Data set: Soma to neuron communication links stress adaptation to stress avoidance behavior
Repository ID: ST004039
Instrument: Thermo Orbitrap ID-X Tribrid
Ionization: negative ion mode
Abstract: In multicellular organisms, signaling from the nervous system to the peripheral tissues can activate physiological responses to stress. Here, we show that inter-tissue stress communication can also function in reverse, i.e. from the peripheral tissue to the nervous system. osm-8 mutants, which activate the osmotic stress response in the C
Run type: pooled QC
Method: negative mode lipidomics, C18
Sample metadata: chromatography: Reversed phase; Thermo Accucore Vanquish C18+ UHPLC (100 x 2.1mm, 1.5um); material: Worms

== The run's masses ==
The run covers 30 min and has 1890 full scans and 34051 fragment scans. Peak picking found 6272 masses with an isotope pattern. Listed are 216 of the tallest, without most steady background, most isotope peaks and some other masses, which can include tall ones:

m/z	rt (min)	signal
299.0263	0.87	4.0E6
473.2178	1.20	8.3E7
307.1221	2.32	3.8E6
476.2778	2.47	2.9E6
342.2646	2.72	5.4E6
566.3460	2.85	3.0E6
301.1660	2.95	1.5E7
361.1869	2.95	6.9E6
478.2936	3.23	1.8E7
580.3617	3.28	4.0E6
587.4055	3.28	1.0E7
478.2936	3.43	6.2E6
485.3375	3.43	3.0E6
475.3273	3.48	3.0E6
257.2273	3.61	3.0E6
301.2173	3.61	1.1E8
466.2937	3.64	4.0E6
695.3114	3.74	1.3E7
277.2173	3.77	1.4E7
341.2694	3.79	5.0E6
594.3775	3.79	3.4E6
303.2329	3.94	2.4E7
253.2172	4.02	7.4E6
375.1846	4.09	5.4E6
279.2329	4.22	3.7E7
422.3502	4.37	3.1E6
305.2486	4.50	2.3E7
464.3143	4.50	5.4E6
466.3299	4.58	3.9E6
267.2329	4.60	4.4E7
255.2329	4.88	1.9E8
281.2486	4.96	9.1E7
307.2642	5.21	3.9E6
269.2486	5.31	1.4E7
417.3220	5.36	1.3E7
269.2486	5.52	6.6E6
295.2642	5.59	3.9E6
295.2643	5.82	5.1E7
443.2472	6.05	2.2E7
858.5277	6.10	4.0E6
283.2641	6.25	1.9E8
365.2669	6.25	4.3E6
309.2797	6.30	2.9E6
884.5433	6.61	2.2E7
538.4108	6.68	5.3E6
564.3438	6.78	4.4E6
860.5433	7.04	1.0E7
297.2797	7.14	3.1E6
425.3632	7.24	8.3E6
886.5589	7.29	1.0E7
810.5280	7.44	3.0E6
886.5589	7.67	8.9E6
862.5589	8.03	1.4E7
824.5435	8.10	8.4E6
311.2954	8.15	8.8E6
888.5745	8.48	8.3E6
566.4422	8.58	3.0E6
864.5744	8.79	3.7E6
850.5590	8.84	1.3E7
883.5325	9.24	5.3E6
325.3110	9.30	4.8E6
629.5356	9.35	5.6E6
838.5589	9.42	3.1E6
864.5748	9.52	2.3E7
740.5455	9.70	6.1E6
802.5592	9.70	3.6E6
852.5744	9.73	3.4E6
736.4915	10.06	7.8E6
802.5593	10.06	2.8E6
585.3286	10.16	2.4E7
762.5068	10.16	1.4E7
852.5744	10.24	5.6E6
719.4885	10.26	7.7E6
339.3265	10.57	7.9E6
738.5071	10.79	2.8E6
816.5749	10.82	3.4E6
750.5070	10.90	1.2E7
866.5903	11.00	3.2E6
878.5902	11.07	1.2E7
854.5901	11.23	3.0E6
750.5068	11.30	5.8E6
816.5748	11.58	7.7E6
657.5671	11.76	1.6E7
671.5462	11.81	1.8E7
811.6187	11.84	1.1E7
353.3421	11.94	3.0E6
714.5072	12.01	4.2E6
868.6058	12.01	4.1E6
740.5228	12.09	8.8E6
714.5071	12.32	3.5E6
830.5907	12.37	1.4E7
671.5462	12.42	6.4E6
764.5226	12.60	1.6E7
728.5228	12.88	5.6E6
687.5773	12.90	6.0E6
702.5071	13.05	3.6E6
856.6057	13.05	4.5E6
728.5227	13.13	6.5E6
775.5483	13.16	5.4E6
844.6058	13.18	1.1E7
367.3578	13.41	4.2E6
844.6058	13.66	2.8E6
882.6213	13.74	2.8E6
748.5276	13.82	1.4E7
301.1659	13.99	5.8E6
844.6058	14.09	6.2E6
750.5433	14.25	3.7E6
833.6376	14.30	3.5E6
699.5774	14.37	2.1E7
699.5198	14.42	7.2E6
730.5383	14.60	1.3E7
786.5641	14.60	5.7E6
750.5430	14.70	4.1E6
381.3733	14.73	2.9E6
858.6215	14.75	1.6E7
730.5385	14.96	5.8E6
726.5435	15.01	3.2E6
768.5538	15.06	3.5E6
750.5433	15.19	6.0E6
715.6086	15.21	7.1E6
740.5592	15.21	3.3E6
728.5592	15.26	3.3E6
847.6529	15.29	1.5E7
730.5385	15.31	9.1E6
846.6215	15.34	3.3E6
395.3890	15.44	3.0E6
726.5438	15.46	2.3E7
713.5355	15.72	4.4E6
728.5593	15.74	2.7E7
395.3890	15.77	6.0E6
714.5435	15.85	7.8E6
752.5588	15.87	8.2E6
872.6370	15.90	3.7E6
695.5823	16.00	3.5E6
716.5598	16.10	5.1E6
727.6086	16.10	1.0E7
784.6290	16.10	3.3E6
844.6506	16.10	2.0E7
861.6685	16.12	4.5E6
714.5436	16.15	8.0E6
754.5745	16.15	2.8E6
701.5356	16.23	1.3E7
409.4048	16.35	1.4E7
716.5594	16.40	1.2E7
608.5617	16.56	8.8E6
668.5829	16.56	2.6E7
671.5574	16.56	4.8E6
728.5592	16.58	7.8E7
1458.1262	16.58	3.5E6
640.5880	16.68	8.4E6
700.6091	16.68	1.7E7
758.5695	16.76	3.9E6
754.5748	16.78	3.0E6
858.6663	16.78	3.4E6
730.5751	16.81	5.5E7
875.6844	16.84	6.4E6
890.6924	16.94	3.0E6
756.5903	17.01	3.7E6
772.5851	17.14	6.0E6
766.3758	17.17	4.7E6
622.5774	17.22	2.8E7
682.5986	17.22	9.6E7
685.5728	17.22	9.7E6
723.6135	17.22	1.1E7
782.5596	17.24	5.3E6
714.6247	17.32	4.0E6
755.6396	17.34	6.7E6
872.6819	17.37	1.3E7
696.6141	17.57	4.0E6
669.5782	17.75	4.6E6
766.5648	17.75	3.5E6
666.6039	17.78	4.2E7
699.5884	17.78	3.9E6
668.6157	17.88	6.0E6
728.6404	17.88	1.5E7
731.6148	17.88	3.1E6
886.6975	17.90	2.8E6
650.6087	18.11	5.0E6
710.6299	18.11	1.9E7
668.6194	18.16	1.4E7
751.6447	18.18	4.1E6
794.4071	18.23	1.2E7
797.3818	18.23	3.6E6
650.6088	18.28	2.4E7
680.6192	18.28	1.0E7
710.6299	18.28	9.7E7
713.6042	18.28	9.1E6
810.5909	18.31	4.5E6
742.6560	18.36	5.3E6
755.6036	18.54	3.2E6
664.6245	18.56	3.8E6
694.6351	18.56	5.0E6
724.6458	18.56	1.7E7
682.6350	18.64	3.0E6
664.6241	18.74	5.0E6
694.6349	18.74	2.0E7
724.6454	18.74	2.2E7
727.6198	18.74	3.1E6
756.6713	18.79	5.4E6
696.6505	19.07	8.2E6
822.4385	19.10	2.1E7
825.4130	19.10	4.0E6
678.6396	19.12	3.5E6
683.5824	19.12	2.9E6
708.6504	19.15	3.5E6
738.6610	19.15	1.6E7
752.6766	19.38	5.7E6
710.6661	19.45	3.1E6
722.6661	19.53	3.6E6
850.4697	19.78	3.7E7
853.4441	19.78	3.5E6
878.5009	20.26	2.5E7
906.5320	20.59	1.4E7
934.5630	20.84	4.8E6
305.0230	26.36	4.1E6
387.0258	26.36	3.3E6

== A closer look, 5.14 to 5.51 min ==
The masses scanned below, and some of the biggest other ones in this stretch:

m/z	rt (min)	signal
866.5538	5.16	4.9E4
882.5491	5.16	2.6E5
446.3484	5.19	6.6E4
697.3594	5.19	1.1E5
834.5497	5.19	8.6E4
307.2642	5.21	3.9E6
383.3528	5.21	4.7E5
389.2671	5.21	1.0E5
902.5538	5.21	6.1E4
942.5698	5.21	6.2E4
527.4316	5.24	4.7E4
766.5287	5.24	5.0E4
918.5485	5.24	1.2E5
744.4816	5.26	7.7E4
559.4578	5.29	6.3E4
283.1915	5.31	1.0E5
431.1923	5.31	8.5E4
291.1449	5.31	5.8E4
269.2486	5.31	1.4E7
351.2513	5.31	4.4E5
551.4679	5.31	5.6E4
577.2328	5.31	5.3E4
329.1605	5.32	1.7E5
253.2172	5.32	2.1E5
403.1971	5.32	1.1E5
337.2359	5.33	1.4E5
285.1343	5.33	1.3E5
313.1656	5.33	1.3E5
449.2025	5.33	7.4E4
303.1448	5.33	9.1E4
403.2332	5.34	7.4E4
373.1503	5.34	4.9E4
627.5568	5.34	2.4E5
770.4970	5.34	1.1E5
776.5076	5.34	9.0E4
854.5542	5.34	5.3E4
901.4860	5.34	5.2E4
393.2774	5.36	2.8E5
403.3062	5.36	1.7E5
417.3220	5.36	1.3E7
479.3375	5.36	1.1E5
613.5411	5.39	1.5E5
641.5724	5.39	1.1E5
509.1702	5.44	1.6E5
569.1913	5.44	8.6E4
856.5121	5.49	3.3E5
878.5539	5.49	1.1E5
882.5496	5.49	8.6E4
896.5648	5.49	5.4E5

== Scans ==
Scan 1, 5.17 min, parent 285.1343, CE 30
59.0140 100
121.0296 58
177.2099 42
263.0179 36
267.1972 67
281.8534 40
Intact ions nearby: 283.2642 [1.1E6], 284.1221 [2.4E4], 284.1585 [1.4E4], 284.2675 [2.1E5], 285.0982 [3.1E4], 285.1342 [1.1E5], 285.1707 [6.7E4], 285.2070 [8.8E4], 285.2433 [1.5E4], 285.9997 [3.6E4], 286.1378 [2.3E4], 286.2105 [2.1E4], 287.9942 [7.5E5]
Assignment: The ion is C14H21O6-. A better scan would help confirm this. The spectrum may be mixed.

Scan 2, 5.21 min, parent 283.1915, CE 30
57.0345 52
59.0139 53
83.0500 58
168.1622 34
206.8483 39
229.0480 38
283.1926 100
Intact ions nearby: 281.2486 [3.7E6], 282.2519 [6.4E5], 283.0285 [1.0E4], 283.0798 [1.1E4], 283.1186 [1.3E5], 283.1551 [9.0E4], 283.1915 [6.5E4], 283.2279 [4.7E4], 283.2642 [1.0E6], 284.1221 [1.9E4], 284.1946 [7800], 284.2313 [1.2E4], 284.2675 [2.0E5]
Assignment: The ion is C16H27O4-. A better scan would help confirm this. The spectrum may be mixed.
Annotated peaks:
57.0345 = C3H5O-
59.0139 = C2H3O2-
83.0500 = C5H7O-
283.1926 = precursor

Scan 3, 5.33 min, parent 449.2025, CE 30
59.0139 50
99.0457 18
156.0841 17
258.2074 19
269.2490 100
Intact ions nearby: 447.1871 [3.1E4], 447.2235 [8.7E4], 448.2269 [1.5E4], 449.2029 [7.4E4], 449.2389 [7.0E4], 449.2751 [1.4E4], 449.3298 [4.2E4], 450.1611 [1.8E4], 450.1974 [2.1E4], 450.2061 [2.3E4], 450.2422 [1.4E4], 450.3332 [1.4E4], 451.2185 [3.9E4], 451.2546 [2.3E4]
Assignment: Ion formula probably C20H33O11-. Another ion of the same compound would help confirm this. The spectrum may be mixed.
Annotated peaks:
59.0139 = C2H3O2-
99.0457 = C5H7O2-

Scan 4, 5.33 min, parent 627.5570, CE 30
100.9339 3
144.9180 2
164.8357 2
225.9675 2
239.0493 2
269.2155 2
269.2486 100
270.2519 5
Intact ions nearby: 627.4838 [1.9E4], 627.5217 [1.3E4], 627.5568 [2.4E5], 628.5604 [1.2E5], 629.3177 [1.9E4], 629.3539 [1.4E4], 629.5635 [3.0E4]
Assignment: Ion formula probably C38H75O6-. A better scan would help confirm this.
Annotated peaks:
269.2486 = C17H33O2-

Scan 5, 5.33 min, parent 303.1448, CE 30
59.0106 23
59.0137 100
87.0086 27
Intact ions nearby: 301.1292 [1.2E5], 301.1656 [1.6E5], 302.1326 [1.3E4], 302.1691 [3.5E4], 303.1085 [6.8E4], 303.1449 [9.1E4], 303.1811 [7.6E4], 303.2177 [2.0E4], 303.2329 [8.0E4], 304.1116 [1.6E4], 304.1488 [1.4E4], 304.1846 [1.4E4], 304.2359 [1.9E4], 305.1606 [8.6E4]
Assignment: The ion is C14H23O7-. A better scan would help confirm this. The spectrum may be mixed.
Annotated peaks:
59.0137 = C2H3O2-
87.0086 = C3H3O3-

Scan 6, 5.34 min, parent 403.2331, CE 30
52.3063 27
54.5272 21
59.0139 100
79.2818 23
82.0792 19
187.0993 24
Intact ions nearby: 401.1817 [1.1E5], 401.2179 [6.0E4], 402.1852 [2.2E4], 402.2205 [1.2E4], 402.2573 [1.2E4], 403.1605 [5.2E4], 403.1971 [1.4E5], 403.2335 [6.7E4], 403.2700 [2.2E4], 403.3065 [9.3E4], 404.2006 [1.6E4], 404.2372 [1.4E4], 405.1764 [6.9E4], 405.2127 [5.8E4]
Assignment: Ion formula probably C20H35O8-. The spectrum may be mixed.
Annotated peaks:
59.0139 = C2H3O2-

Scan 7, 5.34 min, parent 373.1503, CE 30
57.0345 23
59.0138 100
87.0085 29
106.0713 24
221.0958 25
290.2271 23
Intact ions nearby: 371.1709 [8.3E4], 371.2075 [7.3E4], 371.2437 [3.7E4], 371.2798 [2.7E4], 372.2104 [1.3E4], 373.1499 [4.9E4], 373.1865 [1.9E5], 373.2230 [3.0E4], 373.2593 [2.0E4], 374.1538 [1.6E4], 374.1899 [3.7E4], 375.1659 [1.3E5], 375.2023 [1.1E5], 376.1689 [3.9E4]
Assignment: Ion formula probably C17H25O9-. A better scan would help confirm this. The spectrum may be mixed.
Annotated peaks:
57.0345 = C3H5O-
59.0138 = C2H3O2-
87.0085 = C3H3O3-

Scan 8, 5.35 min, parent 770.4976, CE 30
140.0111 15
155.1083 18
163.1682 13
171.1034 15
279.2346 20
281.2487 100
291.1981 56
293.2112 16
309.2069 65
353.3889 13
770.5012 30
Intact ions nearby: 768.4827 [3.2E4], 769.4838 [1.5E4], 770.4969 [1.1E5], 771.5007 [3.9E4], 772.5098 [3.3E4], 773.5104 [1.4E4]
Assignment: A weak lead: PE 36:4;O2, C41H74NO10P, [M-H]-.
Annotated peaks:
140.0111 = C2H7NO4P-
155.1083 = C9H15O2-
171.1034 = C9H15O3-
281.2487 = C18H33O2-
293.2112 = C18H29O3-
309.2069 = C18H29O4-
770.5012 = precursor

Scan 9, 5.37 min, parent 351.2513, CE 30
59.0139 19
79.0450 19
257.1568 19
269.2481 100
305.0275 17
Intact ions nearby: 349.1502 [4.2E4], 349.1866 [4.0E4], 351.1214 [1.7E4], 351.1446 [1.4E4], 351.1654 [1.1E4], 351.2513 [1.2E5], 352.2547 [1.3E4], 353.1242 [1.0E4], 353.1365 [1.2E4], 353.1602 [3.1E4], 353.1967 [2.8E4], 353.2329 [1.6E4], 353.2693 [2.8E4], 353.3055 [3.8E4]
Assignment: The ion is C19H36NaO4-. Likely class: Fatty Acyls. Another ion of the same compound would help confirm this.
Annotated peaks:
59.0139 = C2H3O2-
269.2481 = C17H33O2- (C2H3NaO2 lost)

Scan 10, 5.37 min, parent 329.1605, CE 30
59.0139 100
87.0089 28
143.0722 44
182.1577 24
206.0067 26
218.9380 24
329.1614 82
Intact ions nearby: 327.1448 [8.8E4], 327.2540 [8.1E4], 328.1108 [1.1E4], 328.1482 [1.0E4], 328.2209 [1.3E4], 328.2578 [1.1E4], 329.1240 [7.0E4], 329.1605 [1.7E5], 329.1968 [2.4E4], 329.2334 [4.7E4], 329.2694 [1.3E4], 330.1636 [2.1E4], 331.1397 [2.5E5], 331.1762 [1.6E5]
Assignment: The ion is C16H25O7-. A better scan would help confirm this.
Annotated peaks:
59.0139 = C2H3O2-
87.0089 = C3H3O3-
143.0722 = C7H11O3-
329.1614 = precursor

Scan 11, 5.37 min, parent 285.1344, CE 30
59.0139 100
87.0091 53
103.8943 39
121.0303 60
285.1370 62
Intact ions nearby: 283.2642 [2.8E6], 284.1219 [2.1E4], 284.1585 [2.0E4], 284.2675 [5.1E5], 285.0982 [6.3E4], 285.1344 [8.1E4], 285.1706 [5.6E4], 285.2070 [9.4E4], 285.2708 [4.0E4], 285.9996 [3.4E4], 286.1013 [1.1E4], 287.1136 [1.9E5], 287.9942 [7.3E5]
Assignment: The ion is C14H21O6-. A better scan would help confirm this. The spectrum may be mixed.
Annotated peaks:
59.0139 = C2H3O2-
87.0091 = C3H3O3-
121.0303 = C7H5O2-
285.1370 = precursor

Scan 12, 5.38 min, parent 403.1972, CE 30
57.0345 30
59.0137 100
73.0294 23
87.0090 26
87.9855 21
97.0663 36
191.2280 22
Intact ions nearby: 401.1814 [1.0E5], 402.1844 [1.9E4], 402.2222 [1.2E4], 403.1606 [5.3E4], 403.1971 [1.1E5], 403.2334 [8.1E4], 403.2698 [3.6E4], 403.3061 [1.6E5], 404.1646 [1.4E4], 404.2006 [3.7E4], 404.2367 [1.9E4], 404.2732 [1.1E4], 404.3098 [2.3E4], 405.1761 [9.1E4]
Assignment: The ion is C19H31O9-.
Annotated peaks:
57.0345 = C3H5O-
59.0137 = C2H3O2-
73.0294 = C3H5O2-
87.0090 = C3H3O3-
97.0663 = C6H9O-

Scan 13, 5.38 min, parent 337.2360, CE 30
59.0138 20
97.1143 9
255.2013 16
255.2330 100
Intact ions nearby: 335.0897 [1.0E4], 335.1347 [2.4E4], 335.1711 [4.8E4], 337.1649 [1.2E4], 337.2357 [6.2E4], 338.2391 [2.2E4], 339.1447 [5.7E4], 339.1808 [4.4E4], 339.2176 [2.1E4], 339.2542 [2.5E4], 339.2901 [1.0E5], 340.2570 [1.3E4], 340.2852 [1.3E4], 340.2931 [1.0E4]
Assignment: Ion formula probably C18H34NaO4-. Another ion of the same compound would help confirm this.
Annotated peaks:
59.0138 = C2H3O2-
255.2330 = C16H31O2- (C2H3NaO2 lost)

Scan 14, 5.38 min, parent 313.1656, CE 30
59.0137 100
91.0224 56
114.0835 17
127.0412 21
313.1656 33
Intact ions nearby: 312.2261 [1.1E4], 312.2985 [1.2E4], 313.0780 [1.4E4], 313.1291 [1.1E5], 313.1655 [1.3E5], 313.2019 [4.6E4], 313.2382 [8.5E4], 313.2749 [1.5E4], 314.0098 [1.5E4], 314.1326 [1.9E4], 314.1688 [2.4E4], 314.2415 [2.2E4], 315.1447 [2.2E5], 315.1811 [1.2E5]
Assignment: Ion formula probably C16H25O6-. A better scan would help confirm this. The spectrum may be mixed.
Annotated peaks:
59.0137 = C2H3O2-
313.1656 = precursor

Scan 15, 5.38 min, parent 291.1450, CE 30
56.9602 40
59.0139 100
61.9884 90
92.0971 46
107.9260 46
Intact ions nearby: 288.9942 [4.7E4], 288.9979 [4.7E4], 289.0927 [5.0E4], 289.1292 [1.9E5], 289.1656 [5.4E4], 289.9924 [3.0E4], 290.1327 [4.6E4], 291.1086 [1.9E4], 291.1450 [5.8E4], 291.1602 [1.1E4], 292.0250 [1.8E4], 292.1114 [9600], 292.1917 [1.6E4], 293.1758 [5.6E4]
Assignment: The ion is C13H23O7-. Another ion of the same compound would help confirm this. Much of the strong signal is not assigned to this ion.

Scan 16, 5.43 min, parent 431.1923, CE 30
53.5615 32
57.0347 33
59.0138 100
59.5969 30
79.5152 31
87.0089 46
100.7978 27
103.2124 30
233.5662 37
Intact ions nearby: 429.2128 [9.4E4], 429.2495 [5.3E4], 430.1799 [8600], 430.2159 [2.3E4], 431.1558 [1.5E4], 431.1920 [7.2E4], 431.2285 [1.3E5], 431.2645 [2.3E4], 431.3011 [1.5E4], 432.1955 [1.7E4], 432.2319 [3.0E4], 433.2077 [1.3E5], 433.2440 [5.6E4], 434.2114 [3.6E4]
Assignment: Ion formula probably C20H31O10-. Much of the strong signal is not assigned to this ion. The spectrum may be mixed.

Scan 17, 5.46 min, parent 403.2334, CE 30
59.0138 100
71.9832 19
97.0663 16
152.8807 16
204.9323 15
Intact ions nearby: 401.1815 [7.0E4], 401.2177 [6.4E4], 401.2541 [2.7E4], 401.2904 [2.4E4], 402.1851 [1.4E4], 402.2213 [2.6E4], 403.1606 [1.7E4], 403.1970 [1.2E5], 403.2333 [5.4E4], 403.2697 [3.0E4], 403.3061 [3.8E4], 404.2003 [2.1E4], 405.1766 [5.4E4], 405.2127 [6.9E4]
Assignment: The ion is C20H35O8-.
Annotated peaks:
59.0138 = C2H3O2-
97.0663 = C6H9O-

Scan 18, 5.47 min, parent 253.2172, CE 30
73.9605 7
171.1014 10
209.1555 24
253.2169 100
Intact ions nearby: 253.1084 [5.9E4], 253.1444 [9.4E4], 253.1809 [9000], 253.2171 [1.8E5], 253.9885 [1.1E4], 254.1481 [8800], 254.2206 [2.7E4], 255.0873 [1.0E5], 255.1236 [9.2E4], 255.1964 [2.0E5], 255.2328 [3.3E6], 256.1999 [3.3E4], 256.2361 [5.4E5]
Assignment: The ion is C16H29O2-.
Annotated peaks:
209.1555 = C13H21O2- (C3H8 lost)
253.2169 = precursor

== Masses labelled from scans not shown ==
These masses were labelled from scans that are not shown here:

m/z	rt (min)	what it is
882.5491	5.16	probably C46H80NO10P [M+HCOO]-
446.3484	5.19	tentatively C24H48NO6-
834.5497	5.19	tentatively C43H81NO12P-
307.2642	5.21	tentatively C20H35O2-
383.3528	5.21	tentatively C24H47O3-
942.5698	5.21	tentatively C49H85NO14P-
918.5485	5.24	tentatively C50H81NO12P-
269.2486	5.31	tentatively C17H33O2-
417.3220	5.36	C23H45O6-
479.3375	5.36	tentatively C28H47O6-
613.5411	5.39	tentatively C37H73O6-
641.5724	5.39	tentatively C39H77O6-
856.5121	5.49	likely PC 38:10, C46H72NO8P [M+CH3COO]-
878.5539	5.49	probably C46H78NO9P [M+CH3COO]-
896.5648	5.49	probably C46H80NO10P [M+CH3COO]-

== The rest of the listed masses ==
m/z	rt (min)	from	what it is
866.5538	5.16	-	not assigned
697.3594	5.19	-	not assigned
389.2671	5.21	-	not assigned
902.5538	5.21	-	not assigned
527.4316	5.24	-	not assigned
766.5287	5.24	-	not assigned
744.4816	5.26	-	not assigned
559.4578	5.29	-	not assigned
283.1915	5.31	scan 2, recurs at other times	probably C16H27O4- (the spectrum may be mixed) (perhaps background, or a peak's tail)
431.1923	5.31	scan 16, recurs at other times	tentatively C20H31O10- (the spectrum may be mixed) (perhaps background, or a peak's tail)
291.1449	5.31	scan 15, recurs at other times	probably C13H23O7- (the spectrum may be mixed) (perhaps background, or a peak's tail)
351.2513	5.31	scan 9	probably C19H36NaO4-
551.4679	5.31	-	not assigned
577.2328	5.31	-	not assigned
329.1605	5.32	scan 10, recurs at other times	probably C16H25O7- (perhaps background, or a peak's tail)
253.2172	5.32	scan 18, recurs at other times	C16H29O2- (perhaps background, or a peak's tail)
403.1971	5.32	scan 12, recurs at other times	C19H31O9- (perhaps background, or a peak's tail)
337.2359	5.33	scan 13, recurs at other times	tentatively C18H34NaO4- (perhaps background, or a peak's tail)
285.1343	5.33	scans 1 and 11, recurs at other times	probably C14H21O6- (the spectrum may be mixed) (perhaps background, or a peak's tail)
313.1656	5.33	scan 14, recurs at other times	tentatively C16H25O6- (the spectrum may be mixed) (perhaps background, or a peak's tail)
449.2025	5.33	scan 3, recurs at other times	tentatively C20H33O11- (the spectrum may be mixed) (perhaps background, or a peak's tail)
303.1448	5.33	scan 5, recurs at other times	probably C14H23O7- (the spectrum may be mixed) (perhaps background, or a peak's tail)
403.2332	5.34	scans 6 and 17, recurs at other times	tentatively C20H35O8- (the spectrum may be mixed) (perhaps background, or a peak's tail)
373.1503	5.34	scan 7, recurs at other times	tentatively C17H25O9- (the spectrum may be mixed) (perhaps background, or a peak's tail)
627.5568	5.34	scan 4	tentatively C38H75O6-
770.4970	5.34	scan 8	tentatively PE 36:4;O2, C41H74NO10P [M-H]-
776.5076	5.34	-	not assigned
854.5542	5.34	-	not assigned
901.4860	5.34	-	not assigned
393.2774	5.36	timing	probably [M+Cl]- of the molecule that gives 417.3220 (C21H42O4)
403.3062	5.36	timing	probably [M+HCOO]- of the molecule that gives 417.3220 (C21H42O4)
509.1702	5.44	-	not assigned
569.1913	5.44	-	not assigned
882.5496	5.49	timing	probably [M+HCOO]- of the molecule that gives 896.5648 (C46H80NO10P)

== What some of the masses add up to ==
- At 5.36 min, 3 masses probably come from one molecule, C21H42O4: 417.3220 [M+CH3COO]-, 403.3062 [M+HCOO]- and 393.2774 [M+Cl]-.
- At 5.49 min, 2 masses probably come from one molecule, C46H80NO10P: 896.5648 [M+CH3COO]- and 882.5496 [M+HCOO]-.